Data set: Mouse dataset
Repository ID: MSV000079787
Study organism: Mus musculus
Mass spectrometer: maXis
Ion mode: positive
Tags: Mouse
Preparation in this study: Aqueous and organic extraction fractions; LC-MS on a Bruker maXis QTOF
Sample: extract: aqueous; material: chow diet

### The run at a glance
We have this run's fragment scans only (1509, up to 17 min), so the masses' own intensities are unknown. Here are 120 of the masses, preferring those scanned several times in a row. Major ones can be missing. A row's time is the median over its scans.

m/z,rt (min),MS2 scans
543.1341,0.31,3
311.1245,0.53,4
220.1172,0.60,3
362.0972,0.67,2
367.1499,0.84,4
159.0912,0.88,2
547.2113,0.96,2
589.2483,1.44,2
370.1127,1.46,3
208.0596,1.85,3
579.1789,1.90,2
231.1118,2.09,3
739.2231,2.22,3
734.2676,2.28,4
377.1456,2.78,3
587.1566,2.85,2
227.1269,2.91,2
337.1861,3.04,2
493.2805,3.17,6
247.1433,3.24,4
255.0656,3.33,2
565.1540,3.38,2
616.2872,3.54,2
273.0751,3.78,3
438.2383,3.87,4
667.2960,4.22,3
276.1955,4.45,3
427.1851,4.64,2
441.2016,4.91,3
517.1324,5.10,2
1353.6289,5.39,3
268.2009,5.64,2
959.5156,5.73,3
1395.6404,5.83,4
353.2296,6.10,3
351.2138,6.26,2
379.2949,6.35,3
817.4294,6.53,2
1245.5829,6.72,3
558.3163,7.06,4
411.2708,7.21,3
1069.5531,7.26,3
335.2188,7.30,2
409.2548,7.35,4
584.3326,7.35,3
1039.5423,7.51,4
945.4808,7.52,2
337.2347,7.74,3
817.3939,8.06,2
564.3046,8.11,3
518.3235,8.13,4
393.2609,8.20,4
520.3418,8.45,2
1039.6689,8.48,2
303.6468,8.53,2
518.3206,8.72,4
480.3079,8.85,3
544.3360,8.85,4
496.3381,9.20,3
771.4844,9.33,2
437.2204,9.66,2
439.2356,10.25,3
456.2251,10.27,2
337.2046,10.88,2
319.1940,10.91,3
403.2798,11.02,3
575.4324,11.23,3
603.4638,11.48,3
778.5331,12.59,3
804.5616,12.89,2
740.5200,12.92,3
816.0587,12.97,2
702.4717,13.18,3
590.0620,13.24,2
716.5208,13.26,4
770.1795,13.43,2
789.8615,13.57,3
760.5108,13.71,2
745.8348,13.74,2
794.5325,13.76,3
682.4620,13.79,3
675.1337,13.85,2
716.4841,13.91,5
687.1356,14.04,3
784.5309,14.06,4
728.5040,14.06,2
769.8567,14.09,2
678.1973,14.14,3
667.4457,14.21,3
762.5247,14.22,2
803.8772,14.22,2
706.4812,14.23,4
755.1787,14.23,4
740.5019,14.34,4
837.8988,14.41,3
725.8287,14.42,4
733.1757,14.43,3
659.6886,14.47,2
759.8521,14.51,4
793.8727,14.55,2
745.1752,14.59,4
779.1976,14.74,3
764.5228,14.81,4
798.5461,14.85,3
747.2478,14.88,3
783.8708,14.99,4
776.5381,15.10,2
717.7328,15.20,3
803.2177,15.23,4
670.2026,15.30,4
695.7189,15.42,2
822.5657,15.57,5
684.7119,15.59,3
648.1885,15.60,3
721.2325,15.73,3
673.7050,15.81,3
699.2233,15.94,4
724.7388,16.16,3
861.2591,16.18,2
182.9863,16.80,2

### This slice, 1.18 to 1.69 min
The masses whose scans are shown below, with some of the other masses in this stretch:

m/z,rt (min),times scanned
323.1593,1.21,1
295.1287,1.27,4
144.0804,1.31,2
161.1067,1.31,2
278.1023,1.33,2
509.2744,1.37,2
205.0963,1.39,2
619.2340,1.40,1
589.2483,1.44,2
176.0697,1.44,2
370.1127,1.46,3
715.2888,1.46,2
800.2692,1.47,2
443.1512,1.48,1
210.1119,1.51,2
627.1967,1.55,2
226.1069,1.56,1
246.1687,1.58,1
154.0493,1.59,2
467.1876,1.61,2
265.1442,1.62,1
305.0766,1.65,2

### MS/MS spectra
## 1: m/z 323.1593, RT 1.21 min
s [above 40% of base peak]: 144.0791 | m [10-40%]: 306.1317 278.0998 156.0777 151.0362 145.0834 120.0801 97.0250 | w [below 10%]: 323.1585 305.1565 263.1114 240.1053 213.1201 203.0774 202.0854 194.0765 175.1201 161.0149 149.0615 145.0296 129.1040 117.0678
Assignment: Best ion formula, uncertain: C16H23N2O5+. A better scan would help confirm this.

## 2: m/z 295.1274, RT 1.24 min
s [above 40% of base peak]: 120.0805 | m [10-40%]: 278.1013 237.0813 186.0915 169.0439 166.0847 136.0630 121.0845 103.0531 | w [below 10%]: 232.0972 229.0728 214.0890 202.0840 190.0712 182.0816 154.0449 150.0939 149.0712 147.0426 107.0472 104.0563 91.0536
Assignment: Ion C14H19N2O5+, likely [M+H]+ of C14H18N2O5; structure open. Estimated probability 0.84. Class: Carboxylic acids and derivatives.
Candidates for C14H18N2O5 [M+H]+, with the chance of each:
  Glutamylphenylalanine, NC(CCC(=O)NC(Cc1ccccc1)C(=O)O)C(=O)O: 0.27
  Gaburedin A, O=C(O)CCCNC(=O)NC(Cc1ccccc1)C(=O)O: 0.04
  other: 0.69
Assigned peaks:
  278.1013: C14H16NO5+ (loss of NH3)
  232.0972: C13H14NO3+ (loss of CH5NO2)
  190.0712: C7H12NO5+ (loss of C7H7N)
  186.0915: C12H12NO+ (loss of C2H7NO4)
  182.0816: C9H12NO3+ (loss of C5H7NO2)
  166.0847: C9H12NO2+ (loss of C5H7NO3)
  149.0712: C8H9N2O+ (loss of C6H10O4)
  147.0426: C9H7O2+ (loss of C5H12N2O3)
  136.0630: C7H8N2O+•
  120.0805: C8H10N+ (loss of C6H9NO5)
  103.0531: C8H7+ (loss of C6H12N2O5)
  91.0536: C7H7+

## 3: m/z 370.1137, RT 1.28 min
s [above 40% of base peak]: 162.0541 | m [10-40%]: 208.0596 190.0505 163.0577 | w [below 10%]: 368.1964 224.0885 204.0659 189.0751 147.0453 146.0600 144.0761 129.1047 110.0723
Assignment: Losses from the precursor: C6H10O5 to 208.0596, C6H12O6 to 190.0505.

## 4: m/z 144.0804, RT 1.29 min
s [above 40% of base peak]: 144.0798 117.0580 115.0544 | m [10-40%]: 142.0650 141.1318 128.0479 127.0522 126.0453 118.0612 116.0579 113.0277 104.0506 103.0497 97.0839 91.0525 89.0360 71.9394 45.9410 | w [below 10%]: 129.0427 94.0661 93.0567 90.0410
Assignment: The ion is C10H10N+. A better scan would help confirm this.

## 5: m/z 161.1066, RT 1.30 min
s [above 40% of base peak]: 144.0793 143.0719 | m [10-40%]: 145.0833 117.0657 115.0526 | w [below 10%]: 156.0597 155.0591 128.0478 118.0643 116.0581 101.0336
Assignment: [M+H]+ of C10H12N2, probably Tryptamine, NCCc1c[nH]c2ccccc12. Estimated probability 0.82. Class: Indoles and derivatives.
Candidates for C10H12N2 [M+H]+, with the chance of each:
  Tryptamine, NCCc1c[nH]c2ccccc12: 0.82
  other: 0.18
Assigned peaks:
  144.0793: C10H10N+ (loss of NH3)
  143.0719: C10H9N+•
  118.0643: C8H8N+ (loss of C2H5N)

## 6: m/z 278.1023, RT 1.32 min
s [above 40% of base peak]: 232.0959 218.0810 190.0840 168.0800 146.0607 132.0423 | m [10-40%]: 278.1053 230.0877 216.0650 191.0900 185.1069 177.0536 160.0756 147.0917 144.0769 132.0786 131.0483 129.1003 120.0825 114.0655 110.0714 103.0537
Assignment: Comes out with scan 2, and the two masses fit one molecule, C14H18N2O5, as [M+H]+ there and [M+H-NH3]+ here. So this ion is probably C14H16NO5+.

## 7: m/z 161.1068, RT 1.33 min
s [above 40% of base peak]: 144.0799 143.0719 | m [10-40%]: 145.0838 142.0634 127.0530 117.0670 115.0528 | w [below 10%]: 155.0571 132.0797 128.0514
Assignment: [M+H]+ of C10H12N2, probably Tryptamine, NCCc1c[nH]c2ccccc12. Estimated probability 0.83. Class: Indoles and derivatives.
Candidates for C10H12N2 [M+H]+, with the chance of each:
  Tryptamine, NCCc1c[nH]c2ccccc12: 0.83
  other: 0.17
Assigned peaks:
  144.0799: C10H10N+ (loss of NH3)
  143.0719: C10H9N+•
  132.0797: C9H10N+ (loss of CH3N)
  115.0528: C9H7+ (loss of CH6N2)

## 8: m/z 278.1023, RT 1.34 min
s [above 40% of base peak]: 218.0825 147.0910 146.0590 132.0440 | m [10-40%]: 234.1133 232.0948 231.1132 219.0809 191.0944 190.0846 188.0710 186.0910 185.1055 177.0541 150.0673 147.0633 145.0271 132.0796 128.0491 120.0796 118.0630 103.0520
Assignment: Appears at about the same time as scan 2, and the two masses fit one molecule, C14H18N2O5, as [M+H]+ there and [M+H-NH3]+ here. That would make the ion C14H16NO5+.
Assigned peaks:
  232.0948: C13H14NO3+ (loss of CH2O2)
  191.0944: C11H13NO2+•
  190.0846: C11H12NO2+ (loss of C3H4O3)
  188.0710: C11H10NO2+ (loss of C3H6O3)
  186.0910: C12H12NO+ (loss of C2H4O4)
  177.0541: C10H9O3+ (loss of C4H7NO2)
  150.0673: C9H10O2+•
  146.0590: C9H8NO+ (loss of C5H8O4)
  145.0271: C9H5O2+ (loss of C5H11NO3)
  132.0796: C9H10N+ (loss of C5H6O5)
  132.0440: C8H6NO+ (loss of C6H10O4)
  128.0491: C9H6N+ (loss of C5H10O5)
  120.0796: C8H10N+ (loss of C6H6O5)

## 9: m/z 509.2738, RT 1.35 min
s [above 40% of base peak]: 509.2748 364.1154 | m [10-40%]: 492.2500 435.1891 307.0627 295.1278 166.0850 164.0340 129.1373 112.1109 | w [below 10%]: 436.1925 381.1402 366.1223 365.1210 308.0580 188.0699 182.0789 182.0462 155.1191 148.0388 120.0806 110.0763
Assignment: Low-mass fragments fit 129.1373 C7H17N2+, 120.0806 C8H10N+, 112.1109 C7H14N+. Often a marker: 120.0806 (phenylalanine immonium); isomers are possible. Ranked ion formulas (unconfirmed): C28H37N4O5+, score 0.27.

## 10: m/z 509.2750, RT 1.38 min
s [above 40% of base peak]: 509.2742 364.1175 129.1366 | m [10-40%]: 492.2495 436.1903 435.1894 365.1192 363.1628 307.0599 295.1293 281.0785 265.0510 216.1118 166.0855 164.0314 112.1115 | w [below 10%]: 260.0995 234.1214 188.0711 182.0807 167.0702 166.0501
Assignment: Losses from the precursor: NH3 to 492.2495. Low-mass fragments fit 112.1115 C7H14N+.

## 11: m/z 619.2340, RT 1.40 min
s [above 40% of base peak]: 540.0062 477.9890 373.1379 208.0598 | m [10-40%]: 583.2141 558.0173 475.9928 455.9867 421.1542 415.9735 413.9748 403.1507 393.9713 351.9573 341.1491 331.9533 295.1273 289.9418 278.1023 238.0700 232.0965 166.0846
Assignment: Losses from the precursor: 2 H2O to 583.2141, C12H20O10 to 295.1273.

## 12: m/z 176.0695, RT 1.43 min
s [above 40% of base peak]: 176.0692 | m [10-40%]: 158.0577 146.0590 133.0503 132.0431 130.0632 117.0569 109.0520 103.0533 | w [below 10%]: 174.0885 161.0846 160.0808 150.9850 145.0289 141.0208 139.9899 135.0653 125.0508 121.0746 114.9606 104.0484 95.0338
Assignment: Best ion formula, uncertain: C10H10NO2+.

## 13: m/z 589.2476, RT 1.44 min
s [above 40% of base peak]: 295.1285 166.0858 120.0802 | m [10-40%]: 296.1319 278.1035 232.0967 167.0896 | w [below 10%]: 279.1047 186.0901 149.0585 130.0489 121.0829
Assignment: The ion is C28H37N4O10+. Estimated probability 1.00. Class: Carboxylic acids and derivatives.
Assigned peaks:
  295.1285: C14H19N2O5+
  278.1035: C17H14N2O2+•
  232.0967: C13H14NO3+
  186.0901: C12H12NO+
  166.0858: C9H12NO2+
  149.0585: C9H9O2+
  130.0489: C5H8NO3+
  120.0802: C8H10N+

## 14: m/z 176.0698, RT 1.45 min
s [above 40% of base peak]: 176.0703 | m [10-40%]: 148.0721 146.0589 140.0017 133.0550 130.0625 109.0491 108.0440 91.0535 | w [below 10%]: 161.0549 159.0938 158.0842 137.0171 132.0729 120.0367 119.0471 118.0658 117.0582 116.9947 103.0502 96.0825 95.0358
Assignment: Ion C10H10NO2+, likely [M+H]+ of C10H9NO2; structure open.

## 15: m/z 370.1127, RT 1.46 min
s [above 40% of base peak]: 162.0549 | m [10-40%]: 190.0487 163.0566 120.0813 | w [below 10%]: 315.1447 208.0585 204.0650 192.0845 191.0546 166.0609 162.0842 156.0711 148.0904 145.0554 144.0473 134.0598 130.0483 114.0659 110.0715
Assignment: Best ion formula, uncertain: C16H20NO9+. Estimated probability 0.57.
Assigned peaks:
  208.0585: C10H10NO4+ (loss of C6H10O5)
  204.0650: C11H10NO3+ (loss of C5H10O6)
  190.0487: C10H8NO3+ (loss of C6H12O6)
  162.0549: C9H8NO2+
  134.0598: C8H8NO+
  120.0813: C8H10N+

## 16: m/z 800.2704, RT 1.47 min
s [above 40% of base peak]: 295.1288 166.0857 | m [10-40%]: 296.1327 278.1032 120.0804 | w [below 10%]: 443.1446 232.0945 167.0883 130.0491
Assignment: Low-mass fragments fit 130.0491 C5H8NO3+, 120.0804 C8H10N+. Often a marker: 120.0804 (phenylalanine immonium); isomers are possible.

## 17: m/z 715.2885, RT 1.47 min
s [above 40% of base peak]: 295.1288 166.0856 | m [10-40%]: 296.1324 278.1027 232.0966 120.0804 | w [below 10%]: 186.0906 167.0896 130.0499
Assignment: Low-mass fragments fit 130.0499 C5H8NO3+, 120.0804 C8H10N+. Often a marker: 120.0804 (phenylalanine immonium); isomers are possible.

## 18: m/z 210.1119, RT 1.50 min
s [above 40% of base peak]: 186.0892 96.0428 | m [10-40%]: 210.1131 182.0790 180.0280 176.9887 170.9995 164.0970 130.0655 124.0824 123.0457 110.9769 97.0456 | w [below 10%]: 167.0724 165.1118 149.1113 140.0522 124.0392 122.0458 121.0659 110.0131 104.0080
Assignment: Best ion formula, uncertain: C11H16NO3+. A better scan would help confirm this. Some main peaks are unassigned, so the spectrum may be mixed.

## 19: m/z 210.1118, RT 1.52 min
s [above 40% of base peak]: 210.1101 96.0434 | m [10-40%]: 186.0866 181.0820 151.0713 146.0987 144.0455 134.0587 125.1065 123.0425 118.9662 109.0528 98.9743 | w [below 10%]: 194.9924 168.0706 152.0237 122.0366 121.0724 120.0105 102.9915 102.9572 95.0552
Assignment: Ion C11H16NO3+, likely [M+H]+ of C11H15NO3; structure open.

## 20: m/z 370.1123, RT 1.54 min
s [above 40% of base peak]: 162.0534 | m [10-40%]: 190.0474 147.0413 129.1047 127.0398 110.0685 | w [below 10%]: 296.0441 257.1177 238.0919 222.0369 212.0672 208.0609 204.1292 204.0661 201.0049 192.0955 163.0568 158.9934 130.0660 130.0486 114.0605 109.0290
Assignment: Best ion formula, uncertain: C16H20NO9+. Estimated probability 0.55.
Assigned peaks:
  238.0919: C8H16NO7+ (loss of C8H4O2)
  208.0609: C10H10NO4+ (loss of C6H10O5)
  204.0661: C11H10NO3+ (loss of C5H10O6)
  162.0534: C9H8NO2+
  130.0486: C5H8NO3+
  109.0290: C6H5O2+

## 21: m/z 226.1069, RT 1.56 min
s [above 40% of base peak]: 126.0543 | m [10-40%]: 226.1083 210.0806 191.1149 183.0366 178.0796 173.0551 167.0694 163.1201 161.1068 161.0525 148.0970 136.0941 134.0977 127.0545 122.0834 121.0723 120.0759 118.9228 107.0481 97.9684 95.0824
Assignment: Best ion formula, uncertain: C11H16NO4+. Some main peaks are unassigned, so the spectrum may be mixed.

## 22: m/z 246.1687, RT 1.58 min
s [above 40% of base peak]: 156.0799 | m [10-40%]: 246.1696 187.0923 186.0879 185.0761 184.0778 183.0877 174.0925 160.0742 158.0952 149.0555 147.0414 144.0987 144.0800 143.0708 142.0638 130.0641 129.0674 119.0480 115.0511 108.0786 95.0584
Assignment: Low-mass fragments fit 143.0708 C7H11O3+.

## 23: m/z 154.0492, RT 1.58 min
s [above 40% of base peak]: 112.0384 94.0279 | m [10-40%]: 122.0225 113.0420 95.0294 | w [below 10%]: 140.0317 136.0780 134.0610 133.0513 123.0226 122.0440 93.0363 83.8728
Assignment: Losses from the precursor: CH4O to 122.0225, C2H2O to 112.0384, C2H4O2 to 94.0279. Ranked ion formulas (unconfirmed): C7H8NO3+, score 0.57. Under C7H8NO3+: fragments: 122.0225 C6H4NO2+, 112.0384 C5H6NO2+, 94.0279 C5H4NO+. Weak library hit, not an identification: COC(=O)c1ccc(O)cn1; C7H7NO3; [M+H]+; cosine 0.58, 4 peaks.

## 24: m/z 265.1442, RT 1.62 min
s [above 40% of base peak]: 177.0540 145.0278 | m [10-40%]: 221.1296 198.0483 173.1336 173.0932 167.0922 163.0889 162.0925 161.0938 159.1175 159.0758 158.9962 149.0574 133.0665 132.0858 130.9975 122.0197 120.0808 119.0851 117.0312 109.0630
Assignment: Losses from the precursor: C6H10O4 to 119.0851. Low-mass fragments fit 120.0808 C8H10N+, 119.0851 C9H11+. Often a marker: 120.0808 (phenylalanine immonium); isomers are possible.

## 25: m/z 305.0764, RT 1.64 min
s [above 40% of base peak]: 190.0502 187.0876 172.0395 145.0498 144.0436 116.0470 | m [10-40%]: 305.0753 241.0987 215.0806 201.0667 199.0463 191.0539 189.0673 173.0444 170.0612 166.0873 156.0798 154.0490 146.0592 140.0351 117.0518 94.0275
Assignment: Ion C14H13N2O6+, likely [M+H]+ of C14H12N2O6; structure open. Estimated probability 0.79.
Candidates for C14H12N2O6 [M+H]+, with the chance of each:
  2-(2-oxo-1,2-dihydroquinoline-4-carboxamido)succinic acid, O=C(O)CC(NC(=O)c1cc(O)nc2ccccc12)C(=O)O: 0.22
  O=C(O)C=CC(=O)Nc1cccc(NC(=O)C=CC(=O)O)c1: 0.12
  O=C(O)CC(NC(=O)c1ccc(O)c2ncccc12)C(=O)O (in silico): 0.03
  other: 0.63
Assigned peaks:
  305.0753: C14H13N2O6+ (precursor)
  215.0806: C12H11N2O2+ (loss of C2H2O4)
  199.0463: C8H9NO5+•
  190.0502: C10H8NO3+ (loss of C4H5NO3)
  172.0395: C10H6NO2+ (loss of C4H7NO4)
  156.0798: C11H10N+ (loss of C3H3NO6)
  154.0490: C7H8NO3+ (loss of C7H5NO3)
  146.0592: C9H8NO+ (loss of C5H5NO5)
  145.0498: C6H9O4+ (loss of C8H4N2O2)
  144.0436: C9H6NO+ (loss of C5H7NO5)
  94.0275: C5H4NO+

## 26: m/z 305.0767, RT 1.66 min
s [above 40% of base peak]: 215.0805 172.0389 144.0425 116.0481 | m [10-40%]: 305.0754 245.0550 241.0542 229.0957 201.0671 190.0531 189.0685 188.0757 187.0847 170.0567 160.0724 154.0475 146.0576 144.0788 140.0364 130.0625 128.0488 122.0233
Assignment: Ion C14H13N2O6+, likely [M+H]+ of C14H12N2O6; structure open. Estimated probability 0.77. Class: Carboxylic acids and derivatives.
Candidates for C14H12N2O6 [M+H]+, with the chance of each:
  2-(2-oxo-1,2-dihydroquinoline-4-carboxamido)succinic acid, O=C(O)CC(NC(=O)c1cc(O)nc2ccccc12)C(=O)O: 0.32
  O=C(O)CC(NC(=O)c1ccc(O)c2ncccc12)C(=O)O (in silico): 0.03
  other: 0.65
Assigned peaks:
  305.0754: C14H13N2O6+ (precursor)
  245.0550: C12H9N2O4+ (loss of C2H4O2)
  215.0805: C12H11N2O2+ (loss of C2H2O4)
  172.0389: C10H6NO2+ (loss of C4H7NO4)
  170.0567: C8H10O4+•
  128.0488: C9H6N+ (loss of C5H7NO6)
  122.0233: C6H4NO2+ (loss of C8H9NO4)
  116.0481: C8H6N+ (loss of C6H7NO6)

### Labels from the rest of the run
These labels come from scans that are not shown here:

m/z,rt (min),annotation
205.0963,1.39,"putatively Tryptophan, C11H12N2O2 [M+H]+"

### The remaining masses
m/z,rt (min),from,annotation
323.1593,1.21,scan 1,tentatively C16H23N2O5+
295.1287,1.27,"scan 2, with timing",probably [M+NH4]+ of the molecule that gives 278.1023 (C14H15NO5)
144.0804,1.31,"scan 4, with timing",probably [M+H-NH3]+ of the molecule that gives 161.1067 (likely Tryptamine)
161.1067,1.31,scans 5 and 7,"likely Tryptamine, C10H12N2 [M+H]+"
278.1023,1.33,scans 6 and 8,probably C14H15NO5 [M+H]+
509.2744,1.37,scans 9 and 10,unknown
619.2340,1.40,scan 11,unknown
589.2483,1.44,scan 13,C28H37N4O10+
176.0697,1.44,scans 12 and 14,probably C10H9NO2 [M+H]+
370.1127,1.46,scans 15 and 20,tentatively C16H20NO9+
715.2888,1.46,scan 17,unknown
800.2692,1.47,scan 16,unknown
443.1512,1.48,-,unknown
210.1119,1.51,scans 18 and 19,probably C11H15NO3 [M+H]+
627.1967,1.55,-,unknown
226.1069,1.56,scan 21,tentatively C11H16NO4+ (the spectrum may be mixed)
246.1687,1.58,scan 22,unknown
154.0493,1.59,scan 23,unknown
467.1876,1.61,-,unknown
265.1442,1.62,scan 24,unknown
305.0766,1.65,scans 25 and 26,probably C14H12N2O6 [M+H]+

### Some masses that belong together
- At 1.31 min, 2 masses probably come from one molecule, likely Tryptamine (C10H12N2): 161.1067 [M+H]+ and 144.0804 [M+H-NH3]+.
- At 1.33 min, 2 masses probably come from one molecule, C14H15NO5: 278.1023 [M+H]+ and 295.1287 [M+NH4]+.